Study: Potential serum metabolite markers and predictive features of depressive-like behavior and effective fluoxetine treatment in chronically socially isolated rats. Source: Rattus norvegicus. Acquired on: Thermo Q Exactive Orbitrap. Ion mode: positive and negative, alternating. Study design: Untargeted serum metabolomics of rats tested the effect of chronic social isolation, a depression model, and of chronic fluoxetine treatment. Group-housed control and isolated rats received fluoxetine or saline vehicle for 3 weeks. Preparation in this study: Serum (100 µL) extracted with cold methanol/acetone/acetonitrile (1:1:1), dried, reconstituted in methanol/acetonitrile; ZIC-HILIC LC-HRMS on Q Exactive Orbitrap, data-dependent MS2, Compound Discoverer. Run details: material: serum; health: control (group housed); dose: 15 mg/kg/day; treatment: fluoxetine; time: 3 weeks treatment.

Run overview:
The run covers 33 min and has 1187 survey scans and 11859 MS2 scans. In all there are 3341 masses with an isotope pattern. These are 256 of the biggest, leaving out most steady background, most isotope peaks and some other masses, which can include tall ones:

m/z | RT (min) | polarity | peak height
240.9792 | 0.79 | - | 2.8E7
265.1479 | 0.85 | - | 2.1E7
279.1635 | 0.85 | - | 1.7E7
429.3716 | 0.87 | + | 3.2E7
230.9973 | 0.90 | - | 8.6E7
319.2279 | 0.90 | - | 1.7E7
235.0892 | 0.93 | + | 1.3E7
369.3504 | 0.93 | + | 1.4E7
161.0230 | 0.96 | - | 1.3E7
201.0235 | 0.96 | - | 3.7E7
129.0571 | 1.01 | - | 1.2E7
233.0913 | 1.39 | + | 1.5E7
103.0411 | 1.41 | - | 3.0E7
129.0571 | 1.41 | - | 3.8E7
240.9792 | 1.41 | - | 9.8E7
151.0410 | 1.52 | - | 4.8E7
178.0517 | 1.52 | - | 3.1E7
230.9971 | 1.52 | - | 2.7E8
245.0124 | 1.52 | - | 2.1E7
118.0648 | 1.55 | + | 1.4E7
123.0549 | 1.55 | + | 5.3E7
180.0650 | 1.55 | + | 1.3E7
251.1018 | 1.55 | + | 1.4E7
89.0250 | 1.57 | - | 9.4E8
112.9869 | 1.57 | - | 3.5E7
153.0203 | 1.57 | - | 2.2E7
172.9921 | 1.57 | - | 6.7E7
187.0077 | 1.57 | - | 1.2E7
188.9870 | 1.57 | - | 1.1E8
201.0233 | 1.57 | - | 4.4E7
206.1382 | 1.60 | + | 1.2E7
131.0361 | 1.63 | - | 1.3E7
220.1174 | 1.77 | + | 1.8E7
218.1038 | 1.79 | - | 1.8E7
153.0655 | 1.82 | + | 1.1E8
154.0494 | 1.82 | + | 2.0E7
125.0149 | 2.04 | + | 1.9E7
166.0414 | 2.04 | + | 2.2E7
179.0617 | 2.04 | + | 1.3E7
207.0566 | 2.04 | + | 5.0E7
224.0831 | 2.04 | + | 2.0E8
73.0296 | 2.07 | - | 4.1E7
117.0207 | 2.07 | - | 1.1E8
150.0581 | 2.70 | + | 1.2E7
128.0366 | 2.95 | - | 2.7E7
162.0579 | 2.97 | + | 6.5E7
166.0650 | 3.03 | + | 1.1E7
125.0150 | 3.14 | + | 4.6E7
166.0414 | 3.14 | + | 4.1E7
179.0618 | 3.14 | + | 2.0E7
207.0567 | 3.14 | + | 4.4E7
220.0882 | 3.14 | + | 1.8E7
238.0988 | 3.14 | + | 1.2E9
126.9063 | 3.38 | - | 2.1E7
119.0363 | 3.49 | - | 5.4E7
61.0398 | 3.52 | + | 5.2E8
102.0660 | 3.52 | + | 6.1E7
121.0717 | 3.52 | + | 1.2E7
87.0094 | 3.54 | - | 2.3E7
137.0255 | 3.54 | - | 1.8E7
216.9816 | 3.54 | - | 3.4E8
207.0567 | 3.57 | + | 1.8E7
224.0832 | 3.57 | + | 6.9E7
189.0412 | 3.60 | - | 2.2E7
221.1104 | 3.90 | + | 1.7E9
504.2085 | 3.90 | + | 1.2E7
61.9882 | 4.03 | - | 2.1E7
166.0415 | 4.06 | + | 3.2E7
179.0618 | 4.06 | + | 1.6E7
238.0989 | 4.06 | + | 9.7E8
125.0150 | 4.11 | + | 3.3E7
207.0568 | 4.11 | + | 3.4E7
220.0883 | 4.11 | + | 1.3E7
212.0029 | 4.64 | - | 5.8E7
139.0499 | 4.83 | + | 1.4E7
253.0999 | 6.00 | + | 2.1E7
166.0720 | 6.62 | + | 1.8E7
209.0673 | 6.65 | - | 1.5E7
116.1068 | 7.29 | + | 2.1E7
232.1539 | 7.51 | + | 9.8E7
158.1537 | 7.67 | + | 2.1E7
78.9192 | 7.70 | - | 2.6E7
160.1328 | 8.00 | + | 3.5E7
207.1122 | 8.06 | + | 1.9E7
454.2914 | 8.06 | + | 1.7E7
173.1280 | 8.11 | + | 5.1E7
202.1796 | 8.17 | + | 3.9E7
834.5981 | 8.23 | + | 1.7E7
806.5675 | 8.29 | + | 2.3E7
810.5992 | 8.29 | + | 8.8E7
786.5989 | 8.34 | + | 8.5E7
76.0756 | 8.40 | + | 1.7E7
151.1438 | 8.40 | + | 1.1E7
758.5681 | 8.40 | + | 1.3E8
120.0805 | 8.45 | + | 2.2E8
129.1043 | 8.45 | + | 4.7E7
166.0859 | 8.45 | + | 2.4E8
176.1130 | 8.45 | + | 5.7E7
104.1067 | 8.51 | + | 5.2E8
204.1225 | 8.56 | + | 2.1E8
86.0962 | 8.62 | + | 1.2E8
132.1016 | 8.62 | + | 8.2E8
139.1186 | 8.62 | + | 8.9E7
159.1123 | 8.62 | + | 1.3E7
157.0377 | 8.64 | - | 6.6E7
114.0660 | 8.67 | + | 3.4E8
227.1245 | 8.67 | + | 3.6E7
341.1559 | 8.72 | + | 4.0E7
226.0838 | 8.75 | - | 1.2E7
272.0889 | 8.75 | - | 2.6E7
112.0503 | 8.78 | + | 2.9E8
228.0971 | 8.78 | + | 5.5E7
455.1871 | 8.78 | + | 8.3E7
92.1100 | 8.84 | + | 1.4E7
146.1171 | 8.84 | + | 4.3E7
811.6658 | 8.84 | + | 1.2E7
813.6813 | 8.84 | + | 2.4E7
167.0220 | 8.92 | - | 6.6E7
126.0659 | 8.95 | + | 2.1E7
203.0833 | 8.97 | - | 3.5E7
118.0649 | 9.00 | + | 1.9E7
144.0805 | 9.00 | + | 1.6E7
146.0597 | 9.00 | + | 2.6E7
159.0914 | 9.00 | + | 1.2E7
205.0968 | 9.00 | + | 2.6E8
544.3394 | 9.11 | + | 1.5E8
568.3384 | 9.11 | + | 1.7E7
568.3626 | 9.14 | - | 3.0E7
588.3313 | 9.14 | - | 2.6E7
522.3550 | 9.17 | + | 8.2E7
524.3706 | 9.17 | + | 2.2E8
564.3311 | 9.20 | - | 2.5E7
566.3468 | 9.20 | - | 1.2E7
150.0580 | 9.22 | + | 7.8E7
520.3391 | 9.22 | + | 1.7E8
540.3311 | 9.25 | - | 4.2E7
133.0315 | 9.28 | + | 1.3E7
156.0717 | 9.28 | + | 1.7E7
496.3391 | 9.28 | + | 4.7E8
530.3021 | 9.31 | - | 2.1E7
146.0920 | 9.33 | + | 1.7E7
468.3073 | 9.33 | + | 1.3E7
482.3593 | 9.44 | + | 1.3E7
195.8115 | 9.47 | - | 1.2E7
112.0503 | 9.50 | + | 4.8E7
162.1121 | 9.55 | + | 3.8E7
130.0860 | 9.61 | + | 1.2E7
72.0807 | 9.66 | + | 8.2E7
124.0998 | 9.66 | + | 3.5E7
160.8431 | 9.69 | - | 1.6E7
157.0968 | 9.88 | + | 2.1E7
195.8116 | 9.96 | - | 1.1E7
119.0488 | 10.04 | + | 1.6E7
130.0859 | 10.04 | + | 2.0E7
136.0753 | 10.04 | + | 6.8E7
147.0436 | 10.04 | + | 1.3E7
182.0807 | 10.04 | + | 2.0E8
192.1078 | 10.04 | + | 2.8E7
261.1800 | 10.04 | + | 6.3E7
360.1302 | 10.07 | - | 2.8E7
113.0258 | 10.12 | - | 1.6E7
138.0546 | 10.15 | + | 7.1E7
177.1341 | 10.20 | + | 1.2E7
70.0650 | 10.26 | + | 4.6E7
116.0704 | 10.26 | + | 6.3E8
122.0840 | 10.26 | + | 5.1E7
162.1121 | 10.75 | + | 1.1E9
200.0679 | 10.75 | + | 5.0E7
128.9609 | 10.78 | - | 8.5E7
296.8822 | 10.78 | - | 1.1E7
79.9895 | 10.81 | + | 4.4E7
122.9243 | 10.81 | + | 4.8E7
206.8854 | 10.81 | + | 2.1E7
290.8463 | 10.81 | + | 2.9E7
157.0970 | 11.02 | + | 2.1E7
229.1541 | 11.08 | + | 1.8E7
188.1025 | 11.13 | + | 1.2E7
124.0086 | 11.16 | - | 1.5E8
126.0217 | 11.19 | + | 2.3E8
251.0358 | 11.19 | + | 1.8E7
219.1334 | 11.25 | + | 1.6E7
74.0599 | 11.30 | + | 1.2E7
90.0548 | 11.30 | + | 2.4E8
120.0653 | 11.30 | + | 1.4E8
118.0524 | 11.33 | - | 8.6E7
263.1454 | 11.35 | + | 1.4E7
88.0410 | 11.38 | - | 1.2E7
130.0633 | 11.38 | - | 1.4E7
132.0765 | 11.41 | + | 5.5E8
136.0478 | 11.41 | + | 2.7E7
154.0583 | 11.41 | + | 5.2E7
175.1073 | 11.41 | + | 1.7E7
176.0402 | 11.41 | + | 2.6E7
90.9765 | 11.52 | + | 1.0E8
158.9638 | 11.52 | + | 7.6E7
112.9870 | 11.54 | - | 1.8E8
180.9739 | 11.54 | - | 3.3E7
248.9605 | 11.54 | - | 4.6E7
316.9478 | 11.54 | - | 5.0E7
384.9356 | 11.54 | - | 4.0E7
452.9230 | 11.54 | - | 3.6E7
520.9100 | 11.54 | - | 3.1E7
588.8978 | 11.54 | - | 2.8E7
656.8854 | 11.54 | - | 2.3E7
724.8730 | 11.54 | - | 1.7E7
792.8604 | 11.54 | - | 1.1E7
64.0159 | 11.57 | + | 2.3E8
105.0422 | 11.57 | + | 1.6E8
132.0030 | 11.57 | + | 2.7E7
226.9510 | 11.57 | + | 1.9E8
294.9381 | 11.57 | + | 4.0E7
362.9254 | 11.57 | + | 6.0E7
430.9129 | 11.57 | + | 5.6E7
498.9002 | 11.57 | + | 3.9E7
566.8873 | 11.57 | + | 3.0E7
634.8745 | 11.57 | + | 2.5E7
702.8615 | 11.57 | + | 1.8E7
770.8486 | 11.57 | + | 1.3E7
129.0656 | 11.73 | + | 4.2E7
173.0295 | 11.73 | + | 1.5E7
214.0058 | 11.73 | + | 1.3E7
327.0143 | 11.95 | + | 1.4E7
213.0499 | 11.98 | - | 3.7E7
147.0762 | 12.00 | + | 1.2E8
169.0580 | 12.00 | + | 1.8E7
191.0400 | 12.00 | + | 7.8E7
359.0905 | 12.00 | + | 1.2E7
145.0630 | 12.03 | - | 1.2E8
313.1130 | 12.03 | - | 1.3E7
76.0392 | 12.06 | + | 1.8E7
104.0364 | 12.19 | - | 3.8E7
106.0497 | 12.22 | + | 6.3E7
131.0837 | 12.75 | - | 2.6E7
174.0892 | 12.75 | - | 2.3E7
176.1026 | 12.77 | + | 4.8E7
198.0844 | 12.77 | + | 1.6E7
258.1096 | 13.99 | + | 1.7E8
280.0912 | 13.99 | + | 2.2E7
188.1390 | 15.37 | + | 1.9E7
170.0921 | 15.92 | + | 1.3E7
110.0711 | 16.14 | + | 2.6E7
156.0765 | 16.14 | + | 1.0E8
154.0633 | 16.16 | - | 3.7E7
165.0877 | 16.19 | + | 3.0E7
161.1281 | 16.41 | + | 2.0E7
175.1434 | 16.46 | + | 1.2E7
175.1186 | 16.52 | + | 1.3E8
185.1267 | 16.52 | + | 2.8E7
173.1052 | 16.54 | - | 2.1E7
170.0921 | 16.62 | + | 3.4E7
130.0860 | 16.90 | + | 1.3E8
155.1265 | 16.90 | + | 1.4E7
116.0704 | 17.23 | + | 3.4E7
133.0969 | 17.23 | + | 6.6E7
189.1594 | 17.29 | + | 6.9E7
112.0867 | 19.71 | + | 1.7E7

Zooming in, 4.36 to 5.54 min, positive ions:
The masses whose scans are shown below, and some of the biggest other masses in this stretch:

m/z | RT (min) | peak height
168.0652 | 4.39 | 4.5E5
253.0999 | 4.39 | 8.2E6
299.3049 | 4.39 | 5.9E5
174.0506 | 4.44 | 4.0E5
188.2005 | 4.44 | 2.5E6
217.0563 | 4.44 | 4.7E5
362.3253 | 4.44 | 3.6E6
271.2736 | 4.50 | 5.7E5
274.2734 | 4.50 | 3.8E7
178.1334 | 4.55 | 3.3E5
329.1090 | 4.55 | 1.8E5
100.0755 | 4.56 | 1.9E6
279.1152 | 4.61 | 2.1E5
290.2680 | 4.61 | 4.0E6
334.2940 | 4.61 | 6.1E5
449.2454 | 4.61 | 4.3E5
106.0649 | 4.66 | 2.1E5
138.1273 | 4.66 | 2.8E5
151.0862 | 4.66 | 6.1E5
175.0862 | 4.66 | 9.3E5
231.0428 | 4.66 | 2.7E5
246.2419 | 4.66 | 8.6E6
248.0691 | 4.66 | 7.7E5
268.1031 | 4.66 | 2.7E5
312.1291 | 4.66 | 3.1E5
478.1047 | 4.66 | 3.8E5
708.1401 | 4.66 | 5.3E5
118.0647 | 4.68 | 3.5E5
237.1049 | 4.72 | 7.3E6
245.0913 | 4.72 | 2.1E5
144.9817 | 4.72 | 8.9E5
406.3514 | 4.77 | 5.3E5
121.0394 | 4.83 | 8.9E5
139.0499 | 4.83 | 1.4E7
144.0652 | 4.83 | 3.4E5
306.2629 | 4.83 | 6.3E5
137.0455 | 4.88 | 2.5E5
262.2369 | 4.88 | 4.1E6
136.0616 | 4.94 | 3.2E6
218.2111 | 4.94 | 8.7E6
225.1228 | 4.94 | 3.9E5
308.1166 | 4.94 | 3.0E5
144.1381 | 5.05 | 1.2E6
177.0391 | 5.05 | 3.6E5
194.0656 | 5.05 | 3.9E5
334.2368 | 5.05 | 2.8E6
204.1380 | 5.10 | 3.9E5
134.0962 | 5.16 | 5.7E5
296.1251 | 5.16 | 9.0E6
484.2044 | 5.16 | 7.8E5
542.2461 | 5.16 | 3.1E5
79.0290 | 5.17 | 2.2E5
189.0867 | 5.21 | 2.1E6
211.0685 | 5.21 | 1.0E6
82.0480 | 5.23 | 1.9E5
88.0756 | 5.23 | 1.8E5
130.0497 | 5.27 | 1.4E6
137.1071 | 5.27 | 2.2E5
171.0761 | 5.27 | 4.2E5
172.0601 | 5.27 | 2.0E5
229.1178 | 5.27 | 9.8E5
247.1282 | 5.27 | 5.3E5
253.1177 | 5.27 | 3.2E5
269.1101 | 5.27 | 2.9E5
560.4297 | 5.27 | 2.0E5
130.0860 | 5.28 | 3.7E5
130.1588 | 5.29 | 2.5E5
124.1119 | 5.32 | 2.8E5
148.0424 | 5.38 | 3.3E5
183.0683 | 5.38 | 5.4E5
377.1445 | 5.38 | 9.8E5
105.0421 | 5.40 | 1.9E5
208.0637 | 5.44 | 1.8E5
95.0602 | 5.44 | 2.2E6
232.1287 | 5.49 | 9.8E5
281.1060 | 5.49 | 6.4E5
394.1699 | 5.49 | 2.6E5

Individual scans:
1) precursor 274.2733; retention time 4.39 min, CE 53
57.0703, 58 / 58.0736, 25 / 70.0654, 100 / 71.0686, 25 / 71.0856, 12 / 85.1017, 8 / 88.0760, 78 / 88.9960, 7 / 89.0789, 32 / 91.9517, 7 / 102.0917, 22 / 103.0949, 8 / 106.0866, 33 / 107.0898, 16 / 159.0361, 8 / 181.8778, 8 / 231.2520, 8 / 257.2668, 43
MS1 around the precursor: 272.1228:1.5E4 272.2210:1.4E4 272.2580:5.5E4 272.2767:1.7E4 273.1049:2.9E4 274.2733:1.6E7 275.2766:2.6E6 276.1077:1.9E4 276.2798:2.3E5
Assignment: [M+H]+ of C16H35NO2; a weak lead is Lauryldiethanolamine, CCCCCCCCCCCCN(CCO)CCO or something close to it.
Ranked candidates:
- Lauryldiethanolamine, CCCCCCCCCCCCN(CCO)CCO as [M+H]+ (0.33)
- Palmitic acid, CCCCCCCCCCCCCCCC(=O)O as [M+NH4]+ (0.08)
- not listed (0.59)
Peak formulas, by exact mass:
- 57.0703: C4H9+
- 70.0654: C4H8N+
- 71.0856: C5H11+
- 85.1017: C6H13+
- 88.0760: C4H10NO+
- 102.0917: C5H12NO+
- 106.0866: C4H12NO2+

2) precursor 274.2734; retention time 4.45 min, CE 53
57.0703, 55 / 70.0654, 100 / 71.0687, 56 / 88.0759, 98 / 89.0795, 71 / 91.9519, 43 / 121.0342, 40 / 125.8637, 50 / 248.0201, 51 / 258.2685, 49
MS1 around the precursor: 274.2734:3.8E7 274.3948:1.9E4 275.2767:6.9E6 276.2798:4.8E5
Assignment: [M+H]+ of C16H35NO2; a weak lead is Lauryldiethanolamine, CCCCCCCCCCCCN(CCO)CCO or something close to it. Some main peaks are unassigned, so the spectrum may be mixed.

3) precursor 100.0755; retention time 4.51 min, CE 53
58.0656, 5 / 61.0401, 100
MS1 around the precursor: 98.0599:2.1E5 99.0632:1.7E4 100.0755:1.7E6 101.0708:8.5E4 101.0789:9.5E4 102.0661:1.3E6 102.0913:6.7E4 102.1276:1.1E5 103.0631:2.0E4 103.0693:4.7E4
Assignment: The ion is C5H10NO+. Some main peaks are unassigned, so the spectrum may be mixed.

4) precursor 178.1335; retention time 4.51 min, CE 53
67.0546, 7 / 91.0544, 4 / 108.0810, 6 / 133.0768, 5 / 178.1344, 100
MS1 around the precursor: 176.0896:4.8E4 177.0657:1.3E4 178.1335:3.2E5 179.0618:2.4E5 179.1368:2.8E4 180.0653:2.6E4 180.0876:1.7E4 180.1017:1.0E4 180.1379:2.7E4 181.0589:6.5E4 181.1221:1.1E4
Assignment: Likely formula C10H15N3 ([M+H]+, ion C10H16N3+).
Ranked candidates for C10H15N3 [M+H]+:
- Bethanidine, CN=C(NC)NCc1ccccc1 (0.34)
- 1-(dimethylamino)-5-ethyl-4H-pyridine-2-carbonitrile, CCC1=CN(N(C)C)C(C#N)=CC1 (0.04)
- not listed (0.62)
Peak formulas, by exact mass:
- 67.0546: C5H7+
- 91.0544: C7H7+ (C3H9N3 lost)
- 108.0810: C7H10N+ (C3H6N2 lost)
- 133.0768: C8H9N2+ (C2H7N lost)
- 178.1344: C10H16N3+ (precursor)

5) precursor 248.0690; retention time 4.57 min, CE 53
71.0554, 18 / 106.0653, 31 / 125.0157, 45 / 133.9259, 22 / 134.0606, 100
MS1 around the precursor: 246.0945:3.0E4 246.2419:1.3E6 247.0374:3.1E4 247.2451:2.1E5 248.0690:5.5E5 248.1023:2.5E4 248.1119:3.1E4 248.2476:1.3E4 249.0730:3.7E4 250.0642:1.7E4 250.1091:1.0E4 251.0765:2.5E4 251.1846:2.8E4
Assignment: Unassigned.

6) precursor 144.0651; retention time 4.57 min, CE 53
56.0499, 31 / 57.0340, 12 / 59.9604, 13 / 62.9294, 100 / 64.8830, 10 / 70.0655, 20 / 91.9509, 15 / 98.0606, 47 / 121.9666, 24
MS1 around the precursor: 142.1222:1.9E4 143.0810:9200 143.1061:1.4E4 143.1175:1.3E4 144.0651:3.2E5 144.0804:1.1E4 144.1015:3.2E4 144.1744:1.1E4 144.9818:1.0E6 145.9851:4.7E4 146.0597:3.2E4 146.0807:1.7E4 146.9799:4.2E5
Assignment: Tentative composition C6H10NO3+. Some main peaks are unassigned, so the spectrum may be mixed.

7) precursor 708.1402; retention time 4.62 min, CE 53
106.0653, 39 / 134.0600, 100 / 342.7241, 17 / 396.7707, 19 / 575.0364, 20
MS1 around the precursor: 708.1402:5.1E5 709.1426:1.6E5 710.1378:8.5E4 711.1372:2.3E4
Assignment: Ranked ion formulas (unconfirmed): C30H30NO19+ 0.33; C41H27NO9P+ 0.24; C27H34NO19S+ 0.10.

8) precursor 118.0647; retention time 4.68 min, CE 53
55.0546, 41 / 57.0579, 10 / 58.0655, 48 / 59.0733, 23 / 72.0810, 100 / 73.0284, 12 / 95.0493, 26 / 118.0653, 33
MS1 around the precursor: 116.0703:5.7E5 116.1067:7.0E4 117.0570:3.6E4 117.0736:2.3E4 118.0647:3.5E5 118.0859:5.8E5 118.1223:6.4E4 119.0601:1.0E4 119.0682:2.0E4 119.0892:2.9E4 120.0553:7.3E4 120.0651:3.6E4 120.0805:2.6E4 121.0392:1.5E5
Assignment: The ion is C8H8N+. The spectrum may be mixed.

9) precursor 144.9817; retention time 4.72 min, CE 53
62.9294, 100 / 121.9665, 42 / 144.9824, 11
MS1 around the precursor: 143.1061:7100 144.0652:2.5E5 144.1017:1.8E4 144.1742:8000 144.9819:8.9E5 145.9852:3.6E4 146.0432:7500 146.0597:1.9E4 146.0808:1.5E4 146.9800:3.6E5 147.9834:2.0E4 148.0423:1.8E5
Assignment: Likely inorganic or metal-containing ion.

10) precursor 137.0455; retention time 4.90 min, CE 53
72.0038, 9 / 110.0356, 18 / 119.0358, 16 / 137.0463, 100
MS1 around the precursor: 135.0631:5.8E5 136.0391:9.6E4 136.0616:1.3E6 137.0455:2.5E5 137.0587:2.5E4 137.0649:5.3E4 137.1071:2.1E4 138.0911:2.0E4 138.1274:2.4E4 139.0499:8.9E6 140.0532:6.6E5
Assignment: Likely Allopurinol, Oc1ncnc2n[nH]cc12 or a close isomer (C5H4N4O, [M+H]+).
Ranked candidates for C5H4N4O [M+H]+:
- Allopurinol, Oc1ncnc2n[nH]cc12 (0.48)
- Hypoxanthine, Oc1ncnc2nc[nH]c12 (0.06)
- not listed (0.46)
Peak formulas, by exact mass:
- 110.0356: C4H4N3O+ (HCN lost)
- 119.0358: C5H3N4+ (H2O lost)
- 137.0463: C5H5N4O+ (precursor)

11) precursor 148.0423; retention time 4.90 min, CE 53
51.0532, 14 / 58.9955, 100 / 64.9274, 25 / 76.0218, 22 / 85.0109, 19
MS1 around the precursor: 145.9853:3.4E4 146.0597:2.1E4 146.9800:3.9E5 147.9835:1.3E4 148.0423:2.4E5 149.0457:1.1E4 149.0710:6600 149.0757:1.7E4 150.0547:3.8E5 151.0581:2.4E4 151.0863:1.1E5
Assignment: Likely formula C5H9NO2S ([M+H]+, ion C5H10NO2S+).
Ranked candidates for C5H9NO2S [M+H]+:
- thiomorpholine-3-carboxylic acid, O=C(O)C1CSCCN1 (0.12)
- S-Vinylcysteine, C=CSCC(N)C(=O)O (0.06)
- ethenyl (2R)-2-amino-3-sulfanylpropanoate, C=COC(=O)C(N)CS (0.05)
- 2-methyl-1,3-thiazolidine-4-carboxylic acid, CC1NC(C(=O)O)CS1 (0.03)
- not listed (0.74)
Peak formulas, by exact mass:
- 58.9955: C2H3S+ (C3H7NO2 lost)
- 76.0218: C2H6NS+ (C3H4O2 lost)
- 85.0109: C4H5S+ (CH5NO2 lost)

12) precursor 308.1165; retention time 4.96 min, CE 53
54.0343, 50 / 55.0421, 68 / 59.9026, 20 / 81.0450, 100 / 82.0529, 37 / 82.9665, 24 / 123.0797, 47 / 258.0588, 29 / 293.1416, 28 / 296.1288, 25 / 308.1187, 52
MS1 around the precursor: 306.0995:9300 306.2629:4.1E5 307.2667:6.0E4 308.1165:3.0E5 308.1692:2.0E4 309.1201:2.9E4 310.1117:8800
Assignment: Not annotated.

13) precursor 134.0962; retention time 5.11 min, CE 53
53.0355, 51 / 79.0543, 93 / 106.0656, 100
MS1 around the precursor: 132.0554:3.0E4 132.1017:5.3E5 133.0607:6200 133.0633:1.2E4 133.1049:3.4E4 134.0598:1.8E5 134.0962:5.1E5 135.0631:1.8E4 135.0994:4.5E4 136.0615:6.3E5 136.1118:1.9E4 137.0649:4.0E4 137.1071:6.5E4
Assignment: Likely formula C9H11N ([M+H]+, ion C9H12N+).
Ranked candidates for C9H11N [M+H]+:
- 1,2,3,4-Tetrahydroquinoline, c1ccc2c(c1)CCCN2 (0.33)
- bicyclo[2.2.2]oct-5-ene-2-carbonitrile, N#CC1CC2C=CC1CC2 (0.03)
- not listed (0.64)
Peak formulas, by exact mass:
- 79.0543: C6H7+ (C3H5N lost)
- 106.0656: C7H8N+ (C2H4 lost)

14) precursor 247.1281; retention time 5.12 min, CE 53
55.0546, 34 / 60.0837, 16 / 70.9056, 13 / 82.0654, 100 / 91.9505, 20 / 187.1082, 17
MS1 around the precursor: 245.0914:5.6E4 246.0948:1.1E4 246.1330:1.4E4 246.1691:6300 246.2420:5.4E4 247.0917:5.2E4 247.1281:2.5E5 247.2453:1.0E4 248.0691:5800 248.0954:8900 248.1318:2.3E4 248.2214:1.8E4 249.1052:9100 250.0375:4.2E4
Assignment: Likely formula C10H18N2O5 ([M+H]+, ion C10H19N2O5+).
Peak formulas, by exact mass:
- 55.0546: C4H7+
- 82.0654: C5H8N+
- 187.1082: C8H15N2O3+ (C2H4O2 lost)

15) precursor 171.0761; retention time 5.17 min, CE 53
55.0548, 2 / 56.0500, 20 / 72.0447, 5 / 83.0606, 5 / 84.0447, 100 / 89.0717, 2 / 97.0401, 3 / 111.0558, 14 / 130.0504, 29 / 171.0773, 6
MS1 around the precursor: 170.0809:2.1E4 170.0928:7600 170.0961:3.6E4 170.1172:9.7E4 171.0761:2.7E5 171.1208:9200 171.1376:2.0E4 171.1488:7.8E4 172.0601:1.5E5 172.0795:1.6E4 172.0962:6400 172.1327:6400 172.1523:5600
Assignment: The ion is C7H11N2O3+.
Ranked candidates:
- Aceglutamide, CC(=O)NC(CCC(N)=O)C(=O)O as [M+H-H2O]+ (0.09)
- CC(=O)NC(=O)C1CCC(=O)N1 as [M+H]+ (in silico) (0.08)
- not listed (0.83)
Peak formulas, by exact mass:
- 56.0500: C3H6N+
- 72.0447: C3H6NO+ (C4H5NO2 lost)
- 83.0606: C4H7N2+ (C3H4O3 lost)
- 84.0447: C4H6NO+ (C3H5NO2 lost)
- 111.0558: C5H7N2O+ (C2H4O2 lost)
- 130.0504: C5H8NO3+ (C2H3N lost)
- 171.0773: C7H11N2O3+ (precursor)

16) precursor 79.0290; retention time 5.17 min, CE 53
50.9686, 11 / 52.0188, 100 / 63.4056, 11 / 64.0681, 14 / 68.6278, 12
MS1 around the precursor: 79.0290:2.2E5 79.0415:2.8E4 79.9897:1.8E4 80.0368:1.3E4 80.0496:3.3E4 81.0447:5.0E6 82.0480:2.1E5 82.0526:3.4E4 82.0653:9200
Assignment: Likely formula C4H2N2 ([M+H]+, ion C4H3N2+).
Ranked candidates for C4H2N2 [M+H]+:
- fumaronitrile, N#CC=CC#N (0.24)
- 2,6-diazabicyclo[2.2.0]hexa-1(6),2,4-triene, c1nc2ncc1-2 (0.03)
- not listed (0.73)
Peak formulas, by exact mass:
- 52.0188: C3H2N+ (HCN lost)

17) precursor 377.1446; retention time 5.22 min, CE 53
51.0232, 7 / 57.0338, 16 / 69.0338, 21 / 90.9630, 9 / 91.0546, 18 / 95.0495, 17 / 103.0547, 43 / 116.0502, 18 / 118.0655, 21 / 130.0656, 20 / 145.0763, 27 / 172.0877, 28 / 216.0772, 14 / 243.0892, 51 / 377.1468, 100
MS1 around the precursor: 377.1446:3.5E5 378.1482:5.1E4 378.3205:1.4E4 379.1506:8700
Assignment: Level 3: C17H20N4O6 | [M+H]+ | Riboflavin or isomer | Cc1cc2nc3c(=O)[nH]c(=O)nc-3n(CC(O)C(O)C(O)CO)c2cc1C.
Peak formulas, by exact mass:
- 51.0232: C4H3+
- 57.0338: C3H5O+
- 69.0338: C4H5O+
- 91.0546: C7H7+
- 95.0495: C6H7O+
- 103.0547: C8H7+
- 116.0502: C8H6N+
- 118.0655: C8H8N+
- 130.0656: C9H8N+
- 145.0763: C9H9N2+
- 172.0877: C10H10N3+
- 216.0772: C11H10N3O2+
- 243.0892: C12H11N4O2+
- 377.1468: C17H21N4O6+ (precursor)

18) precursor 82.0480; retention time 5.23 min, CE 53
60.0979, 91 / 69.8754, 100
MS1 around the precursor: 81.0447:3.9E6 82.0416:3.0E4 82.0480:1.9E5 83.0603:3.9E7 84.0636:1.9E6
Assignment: The ion is C4H5N2+. The selected precursor is its M+1 isotope peak.

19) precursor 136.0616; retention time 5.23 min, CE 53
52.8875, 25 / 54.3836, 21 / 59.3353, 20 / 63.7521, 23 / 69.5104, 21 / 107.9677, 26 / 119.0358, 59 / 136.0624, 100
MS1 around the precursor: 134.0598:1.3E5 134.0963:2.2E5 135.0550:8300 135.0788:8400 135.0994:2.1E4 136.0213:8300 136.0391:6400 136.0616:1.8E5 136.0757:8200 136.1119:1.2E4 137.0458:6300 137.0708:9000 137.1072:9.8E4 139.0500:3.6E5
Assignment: The ion is C5H6N5+. This scan alone may not settle the call.

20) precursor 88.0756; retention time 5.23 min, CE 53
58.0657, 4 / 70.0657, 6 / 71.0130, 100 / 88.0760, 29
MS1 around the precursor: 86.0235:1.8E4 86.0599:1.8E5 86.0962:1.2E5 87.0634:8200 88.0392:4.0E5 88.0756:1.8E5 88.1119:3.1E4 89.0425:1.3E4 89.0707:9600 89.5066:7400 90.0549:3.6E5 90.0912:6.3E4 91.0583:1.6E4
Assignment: The ion is C4H10NO+. Some main peaks are unassigned, so the spectrum may be mixed. The spectrum may be mixed.

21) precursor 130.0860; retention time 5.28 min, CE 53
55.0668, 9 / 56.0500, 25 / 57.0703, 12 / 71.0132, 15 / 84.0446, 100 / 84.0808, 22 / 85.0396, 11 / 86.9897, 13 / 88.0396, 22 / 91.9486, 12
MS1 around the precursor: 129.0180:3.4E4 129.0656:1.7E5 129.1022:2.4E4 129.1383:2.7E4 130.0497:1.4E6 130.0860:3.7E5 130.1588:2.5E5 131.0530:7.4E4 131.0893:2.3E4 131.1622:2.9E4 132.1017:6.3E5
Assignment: Tentatively Pipecolic acid, O=C(O)C1CCCCN1 (C6H11NO2, [M+H]+). Likely class: Carboxylic acids and derivatives. The spectrum may be mixed.
Ranked candidates for C6H11NO2 [M+H]+:
- Pipecolic acid, O=C(O)C1CCCCN1 (0.61)
- not listed (0.39)
Peak formulas, by exact mass:
- 56.0500: C3H6N+ (C3H6O2 lost)
- 57.0703: C4H9+ (C2H3NO2 lost)
- 71.0132: C3H3O2+ (C3H9N lost)
- 84.0446: C4H6NO+ (C2H6O lost)
- 84.0808: C5H10N+ (CH2O2 lost)
- 88.0396: C3H6NO2+ (C3H6 lost)

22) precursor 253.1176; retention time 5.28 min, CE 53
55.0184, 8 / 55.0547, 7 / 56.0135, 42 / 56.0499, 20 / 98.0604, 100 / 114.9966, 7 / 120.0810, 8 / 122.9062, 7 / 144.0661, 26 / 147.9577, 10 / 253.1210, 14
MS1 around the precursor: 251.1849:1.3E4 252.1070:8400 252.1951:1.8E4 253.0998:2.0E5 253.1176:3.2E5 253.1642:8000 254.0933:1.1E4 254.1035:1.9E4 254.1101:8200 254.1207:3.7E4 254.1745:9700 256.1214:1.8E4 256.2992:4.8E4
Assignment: Tentative composition C12H17N2O4+.
Peak formulas, by exact mass:
- 55.0184: C3H3O+
- 55.0547: C4H7+
- 56.0135: C2H2NO+
- 56.0499: C3H6N+
- 98.0604: C5H8NO+
- 120.0810: C8H10N+
- 144.0661: C6H10NO3+
- 253.1210: C12H17N2O4+ (precursor)

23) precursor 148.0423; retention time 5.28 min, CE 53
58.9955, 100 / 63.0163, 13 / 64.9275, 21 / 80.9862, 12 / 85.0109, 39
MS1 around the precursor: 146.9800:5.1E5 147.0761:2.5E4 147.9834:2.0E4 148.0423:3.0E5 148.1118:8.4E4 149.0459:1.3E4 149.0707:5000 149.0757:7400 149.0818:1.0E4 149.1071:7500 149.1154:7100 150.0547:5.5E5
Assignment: The ion is C5H10NO2S+.
Peak formulas, by exact mass:
- 58.9955: C2H3S+ (C3H7NO2 lost)
- 85.0109: C4H5S+ (CH5NO2 lost)

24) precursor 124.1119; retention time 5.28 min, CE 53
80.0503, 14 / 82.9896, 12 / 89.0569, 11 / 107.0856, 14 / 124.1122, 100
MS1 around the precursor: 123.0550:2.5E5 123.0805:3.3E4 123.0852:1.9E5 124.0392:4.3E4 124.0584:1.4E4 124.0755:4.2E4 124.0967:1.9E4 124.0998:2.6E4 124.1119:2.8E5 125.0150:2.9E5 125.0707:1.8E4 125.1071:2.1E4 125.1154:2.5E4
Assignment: The ion is C8H14N+.
Peak formulas, by exact mass:
- 80.0503: C5H6N+ (C3H8 lost)
- 107.0856: C8H11+ (NH3 lost)
- 124.1122: C8H14N+ (precursor)

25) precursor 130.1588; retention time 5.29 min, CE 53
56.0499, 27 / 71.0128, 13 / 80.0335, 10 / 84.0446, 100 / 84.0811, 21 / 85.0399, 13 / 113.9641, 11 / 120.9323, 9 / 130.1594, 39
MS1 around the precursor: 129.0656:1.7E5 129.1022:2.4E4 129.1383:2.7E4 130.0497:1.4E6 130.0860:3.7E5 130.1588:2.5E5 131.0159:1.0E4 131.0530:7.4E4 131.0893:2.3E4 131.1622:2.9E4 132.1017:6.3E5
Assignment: Tentative composition C8H20N+. Some main peaks are unassigned, so the spectrum may be mixed. The spectrum may be mixed.

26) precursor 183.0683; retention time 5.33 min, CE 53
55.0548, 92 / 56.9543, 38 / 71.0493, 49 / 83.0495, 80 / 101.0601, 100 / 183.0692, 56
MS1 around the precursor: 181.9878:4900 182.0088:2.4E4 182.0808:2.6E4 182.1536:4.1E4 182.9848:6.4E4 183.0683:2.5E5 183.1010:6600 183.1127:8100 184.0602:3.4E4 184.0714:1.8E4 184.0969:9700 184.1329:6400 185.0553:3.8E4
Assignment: Tentative composition C6H15O4S+.
Peak formulas, by exact mass:
- 55.0548: C4H7+
- 71.0493: C4H7O+
- 83.0495: C5H7O+
- 101.0601: C5H9O2+
- 183.0692: C6H15O4S+ (precursor)

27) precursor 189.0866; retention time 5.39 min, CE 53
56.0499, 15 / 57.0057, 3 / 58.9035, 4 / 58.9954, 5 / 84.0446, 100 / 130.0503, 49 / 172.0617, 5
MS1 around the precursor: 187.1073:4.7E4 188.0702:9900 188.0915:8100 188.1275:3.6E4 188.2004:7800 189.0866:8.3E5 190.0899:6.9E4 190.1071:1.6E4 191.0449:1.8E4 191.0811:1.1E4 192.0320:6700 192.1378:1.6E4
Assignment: [M+H]+ of C7H12N2O4; a weak lead is Aceglutamide, CC(=O)NC(CCC(N)=O)C(=O)O or something close to it.
Ranked candidates for C7H12N2O4 [M+H]+:
- Aceglutamide, CC(=O)NC(CCC(N)=O)C(=O)O (0.47)
- not listed (0.53)
Peak formulas, by exact mass:
- 56.0499: C3H6N+
- 84.0446: C4H6NO+
- 130.0503: C5H8NO3+ (C2H5NO lost)
- 172.0617: C7H10NO4+ (NH3 lost)

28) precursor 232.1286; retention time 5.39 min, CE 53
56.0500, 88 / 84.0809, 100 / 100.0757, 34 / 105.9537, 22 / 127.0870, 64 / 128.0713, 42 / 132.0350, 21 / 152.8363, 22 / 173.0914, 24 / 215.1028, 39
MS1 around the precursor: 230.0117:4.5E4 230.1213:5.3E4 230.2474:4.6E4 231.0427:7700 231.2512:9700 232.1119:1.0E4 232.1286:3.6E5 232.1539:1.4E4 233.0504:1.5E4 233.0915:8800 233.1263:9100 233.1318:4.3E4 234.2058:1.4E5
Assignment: Likely formula C9H17N3O4 ([M+H]+, ion C9H18N3O4+). Likely class: Carboxylic acids and derivatives.
Ranked candidates for C9H17N3O4 [M+H]+:
- N-acetylhomocitrulline, CC(=O)NC(CCCCNC(N)=O)C(=O)O (0.48)
- not listed (0.52)
Peak formulas, by exact mass:
- 56.0500: C3H6N+
- 84.0809: C5H10N+
- 100.0757: C5H10NO+
- 127.0870: C6H11N2O+
- 128.0713: C6H10NO2+
- 215.1028: C9H15N2O4+ (NH3 lost)

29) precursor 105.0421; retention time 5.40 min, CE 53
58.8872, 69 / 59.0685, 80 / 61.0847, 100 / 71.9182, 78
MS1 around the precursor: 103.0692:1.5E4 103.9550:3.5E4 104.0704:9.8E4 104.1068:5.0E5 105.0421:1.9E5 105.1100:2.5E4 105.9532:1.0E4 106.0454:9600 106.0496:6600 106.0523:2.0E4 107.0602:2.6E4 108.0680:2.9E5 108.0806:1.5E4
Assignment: The ion is C4H6N2Na+. Another ion of the same compound would help confirm this. Some main peaks are unassigned, so the spectrum may be mixed.

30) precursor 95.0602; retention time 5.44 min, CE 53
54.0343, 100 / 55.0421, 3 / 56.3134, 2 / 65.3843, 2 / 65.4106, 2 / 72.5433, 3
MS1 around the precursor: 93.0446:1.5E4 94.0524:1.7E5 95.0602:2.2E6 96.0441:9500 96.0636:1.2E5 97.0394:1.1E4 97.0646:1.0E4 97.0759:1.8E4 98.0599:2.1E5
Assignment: The ion is C5H7N2+.
Peak formulas, by exact mass:
- 54.0343: C3H4N+ (C2H3N lost)

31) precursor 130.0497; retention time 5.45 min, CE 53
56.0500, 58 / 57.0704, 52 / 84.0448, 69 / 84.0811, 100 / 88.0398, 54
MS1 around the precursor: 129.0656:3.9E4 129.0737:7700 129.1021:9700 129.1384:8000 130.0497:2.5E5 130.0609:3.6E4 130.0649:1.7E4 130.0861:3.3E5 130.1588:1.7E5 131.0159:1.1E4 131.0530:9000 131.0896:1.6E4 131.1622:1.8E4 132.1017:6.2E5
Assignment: Comes out with scan 27, which has this ion among its fragments, so it may be a piece broken off in the ion source. Going by this scan only: The ion is C5H8NO3+. Possibly formed in the source. The spectrum may be mixed.
Peak formulas, by exact mass:
- 56.0500: C3H6N+ (C2H2O3 lost)
- 84.0448: C4H6NO+ (CH2O2 lost)
- 88.0398: C3H6NO2+ (C2H2O lost)

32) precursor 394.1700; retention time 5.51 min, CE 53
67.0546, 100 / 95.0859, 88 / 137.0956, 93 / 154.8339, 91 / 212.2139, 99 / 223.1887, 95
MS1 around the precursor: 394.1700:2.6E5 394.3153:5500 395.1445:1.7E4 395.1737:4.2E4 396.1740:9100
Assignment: Tentative composition C17H24N5O6+. Another ion of the same compound would help confirm this. Some main peaks are unassigned, so the spectrum may be mixed.

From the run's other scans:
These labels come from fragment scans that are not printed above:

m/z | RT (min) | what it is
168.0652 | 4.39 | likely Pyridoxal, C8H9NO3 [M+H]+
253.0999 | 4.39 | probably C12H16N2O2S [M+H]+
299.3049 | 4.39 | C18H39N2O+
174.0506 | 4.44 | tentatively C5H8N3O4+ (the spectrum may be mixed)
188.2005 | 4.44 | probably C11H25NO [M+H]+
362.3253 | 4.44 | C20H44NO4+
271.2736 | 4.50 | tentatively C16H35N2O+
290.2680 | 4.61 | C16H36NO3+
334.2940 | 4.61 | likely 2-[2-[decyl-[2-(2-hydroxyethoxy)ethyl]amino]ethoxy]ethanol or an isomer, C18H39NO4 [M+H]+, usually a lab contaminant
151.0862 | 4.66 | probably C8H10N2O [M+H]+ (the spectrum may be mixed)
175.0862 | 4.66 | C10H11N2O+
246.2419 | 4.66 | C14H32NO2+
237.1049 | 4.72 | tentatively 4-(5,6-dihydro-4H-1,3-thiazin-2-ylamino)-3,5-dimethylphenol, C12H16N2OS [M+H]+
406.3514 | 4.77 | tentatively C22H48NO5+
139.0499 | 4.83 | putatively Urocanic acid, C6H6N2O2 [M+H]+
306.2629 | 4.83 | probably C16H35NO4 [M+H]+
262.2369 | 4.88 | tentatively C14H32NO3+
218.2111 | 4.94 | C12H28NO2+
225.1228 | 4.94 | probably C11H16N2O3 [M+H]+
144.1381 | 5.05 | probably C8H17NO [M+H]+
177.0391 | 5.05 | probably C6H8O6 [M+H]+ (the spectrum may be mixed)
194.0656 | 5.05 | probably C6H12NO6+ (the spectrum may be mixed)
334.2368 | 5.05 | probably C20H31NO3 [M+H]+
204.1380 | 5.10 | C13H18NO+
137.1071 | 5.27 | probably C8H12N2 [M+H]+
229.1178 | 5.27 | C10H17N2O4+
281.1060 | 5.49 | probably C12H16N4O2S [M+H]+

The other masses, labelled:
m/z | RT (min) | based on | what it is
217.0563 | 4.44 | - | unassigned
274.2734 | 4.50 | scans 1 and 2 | tentatively Lauryldiethanolamine or an isomer, C16H35NO2 [M+H]+, usually a lab contaminant
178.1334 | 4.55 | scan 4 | probably C10H15N3 [M+H]+
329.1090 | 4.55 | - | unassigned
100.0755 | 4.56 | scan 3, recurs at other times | probably C5H10NO+ (the spectrum may be mixed) (perhaps background, or a peak's tail)
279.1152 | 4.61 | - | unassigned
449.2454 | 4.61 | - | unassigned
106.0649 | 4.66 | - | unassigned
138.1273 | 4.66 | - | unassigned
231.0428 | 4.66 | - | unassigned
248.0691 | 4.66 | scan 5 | unassigned
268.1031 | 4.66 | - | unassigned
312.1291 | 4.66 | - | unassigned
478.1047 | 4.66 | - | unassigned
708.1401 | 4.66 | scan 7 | unassigned
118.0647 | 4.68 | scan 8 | probably C8H8N+ (the spectrum may be mixed)
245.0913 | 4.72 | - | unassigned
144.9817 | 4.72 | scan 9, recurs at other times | probably an inorganic or metal-containing ion (perhaps background, or a peak's tail)
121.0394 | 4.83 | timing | probably [M+H-H2O]+ of the molecule that gives 139.0499 (putatively Urocanic acid)
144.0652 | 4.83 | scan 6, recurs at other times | tentatively C6H10NO3+ (the spectrum may be mixed) (perhaps background, or a peak's tail)
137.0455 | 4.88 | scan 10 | likely Allopurinol or an isomer, C5H4N4O [M+H]+
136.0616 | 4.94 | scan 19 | probably C5H6N5+
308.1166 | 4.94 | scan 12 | unassigned
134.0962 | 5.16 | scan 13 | probably C9H11N [M+H]+
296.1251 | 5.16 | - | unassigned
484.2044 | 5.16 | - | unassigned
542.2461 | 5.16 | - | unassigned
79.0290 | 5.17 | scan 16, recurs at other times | probably C4H2N2 [M+H]+ (perhaps background, or a peak's tail)
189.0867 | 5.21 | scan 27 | tentatively Aceglutamide or an isomer, C7H12N2O4 [M+H]+
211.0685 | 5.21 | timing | probably [M+Na]+ of the molecule that gives 189.0867 (tentatively Aceglutamide or an isomer)
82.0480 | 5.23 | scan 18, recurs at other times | perhaps an isotope peak of C4H5N2+ (perhaps background, or a peak's tail)
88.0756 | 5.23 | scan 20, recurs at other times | probably C4H10NO+ (the spectrum may be mixed) (perhaps background, or a peak's tail)
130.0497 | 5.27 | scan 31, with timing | C5H8NO3+, probably an in-source fragment of the molecule that gives 189.0867 (tentatively Aceglutamide or an isomer)
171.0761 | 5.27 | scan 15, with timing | probably [M+H-H2O]+ of the molecule that gives 189.0867 (tentatively Aceglutamide or an isomer)
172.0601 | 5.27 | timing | probably [M+H-NH3]+ of the molecule that gives 189.0867 (tentatively Aceglutamide or an isomer)
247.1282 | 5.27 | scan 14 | probably C10H18N2O5 [M+H]+
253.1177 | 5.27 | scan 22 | tentatively C12H17N2O4+
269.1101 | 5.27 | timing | probably [M+Na]+ of the molecule that gives 247.1282 (C10H18N2O5)
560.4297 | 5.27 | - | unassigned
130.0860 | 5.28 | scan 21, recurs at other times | tentatively Pipecolic acid, C6H11NO2 [M+H]+ (the spectrum may be mixed) (perhaps background, or a peak's tail)
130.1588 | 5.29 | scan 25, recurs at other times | tentatively C8H20N+ (the spectrum may be mixed) (perhaps background, or a peak's tail)
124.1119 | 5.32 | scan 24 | C8H14N+
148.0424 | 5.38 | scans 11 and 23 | probably C5H9NO2S [M+H]+
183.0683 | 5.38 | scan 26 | tentatively C6H15O4S+
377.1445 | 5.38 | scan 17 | tentatively Riboflavin or an isomer, C17H20N4O6 [M+H]+
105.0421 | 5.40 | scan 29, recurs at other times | probably C4H6N2Na+ (the spectrum may be mixed) (perhaps background, or a peak's tail)
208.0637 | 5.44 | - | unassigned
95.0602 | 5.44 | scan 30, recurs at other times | C5H7N2+ (perhaps background, or a peak's tail)
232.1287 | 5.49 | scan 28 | probably C9H17N3O4 [M+H]+
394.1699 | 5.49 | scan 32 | tentatively C17H24N5O6+ (the spectrum may be mixed)

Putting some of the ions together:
- At 4.83 min, 2 masses probably come from one molecule, putatively Urocanic acid (C6H6N2O2): 139.0499 [M+H]+ and 121.0394 [M+H-H2O]+.
- At 5.21 min, 5 masses probably come from one molecule, tentatively Aceglutamide or an isomer (C7H12N2O4): 189.0867 [M+H]+, 211.0685 [M+Na]+, 171.0761 [M+H-H2O]+, 172.0601 [M+H-NH3]+ and 130.0497 fragment.
- At 5.27 min, 2 masses probably come from one molecule, C10H18N2O5: 247.1282 [M+H]+ and 269.1101 [M+Na]+.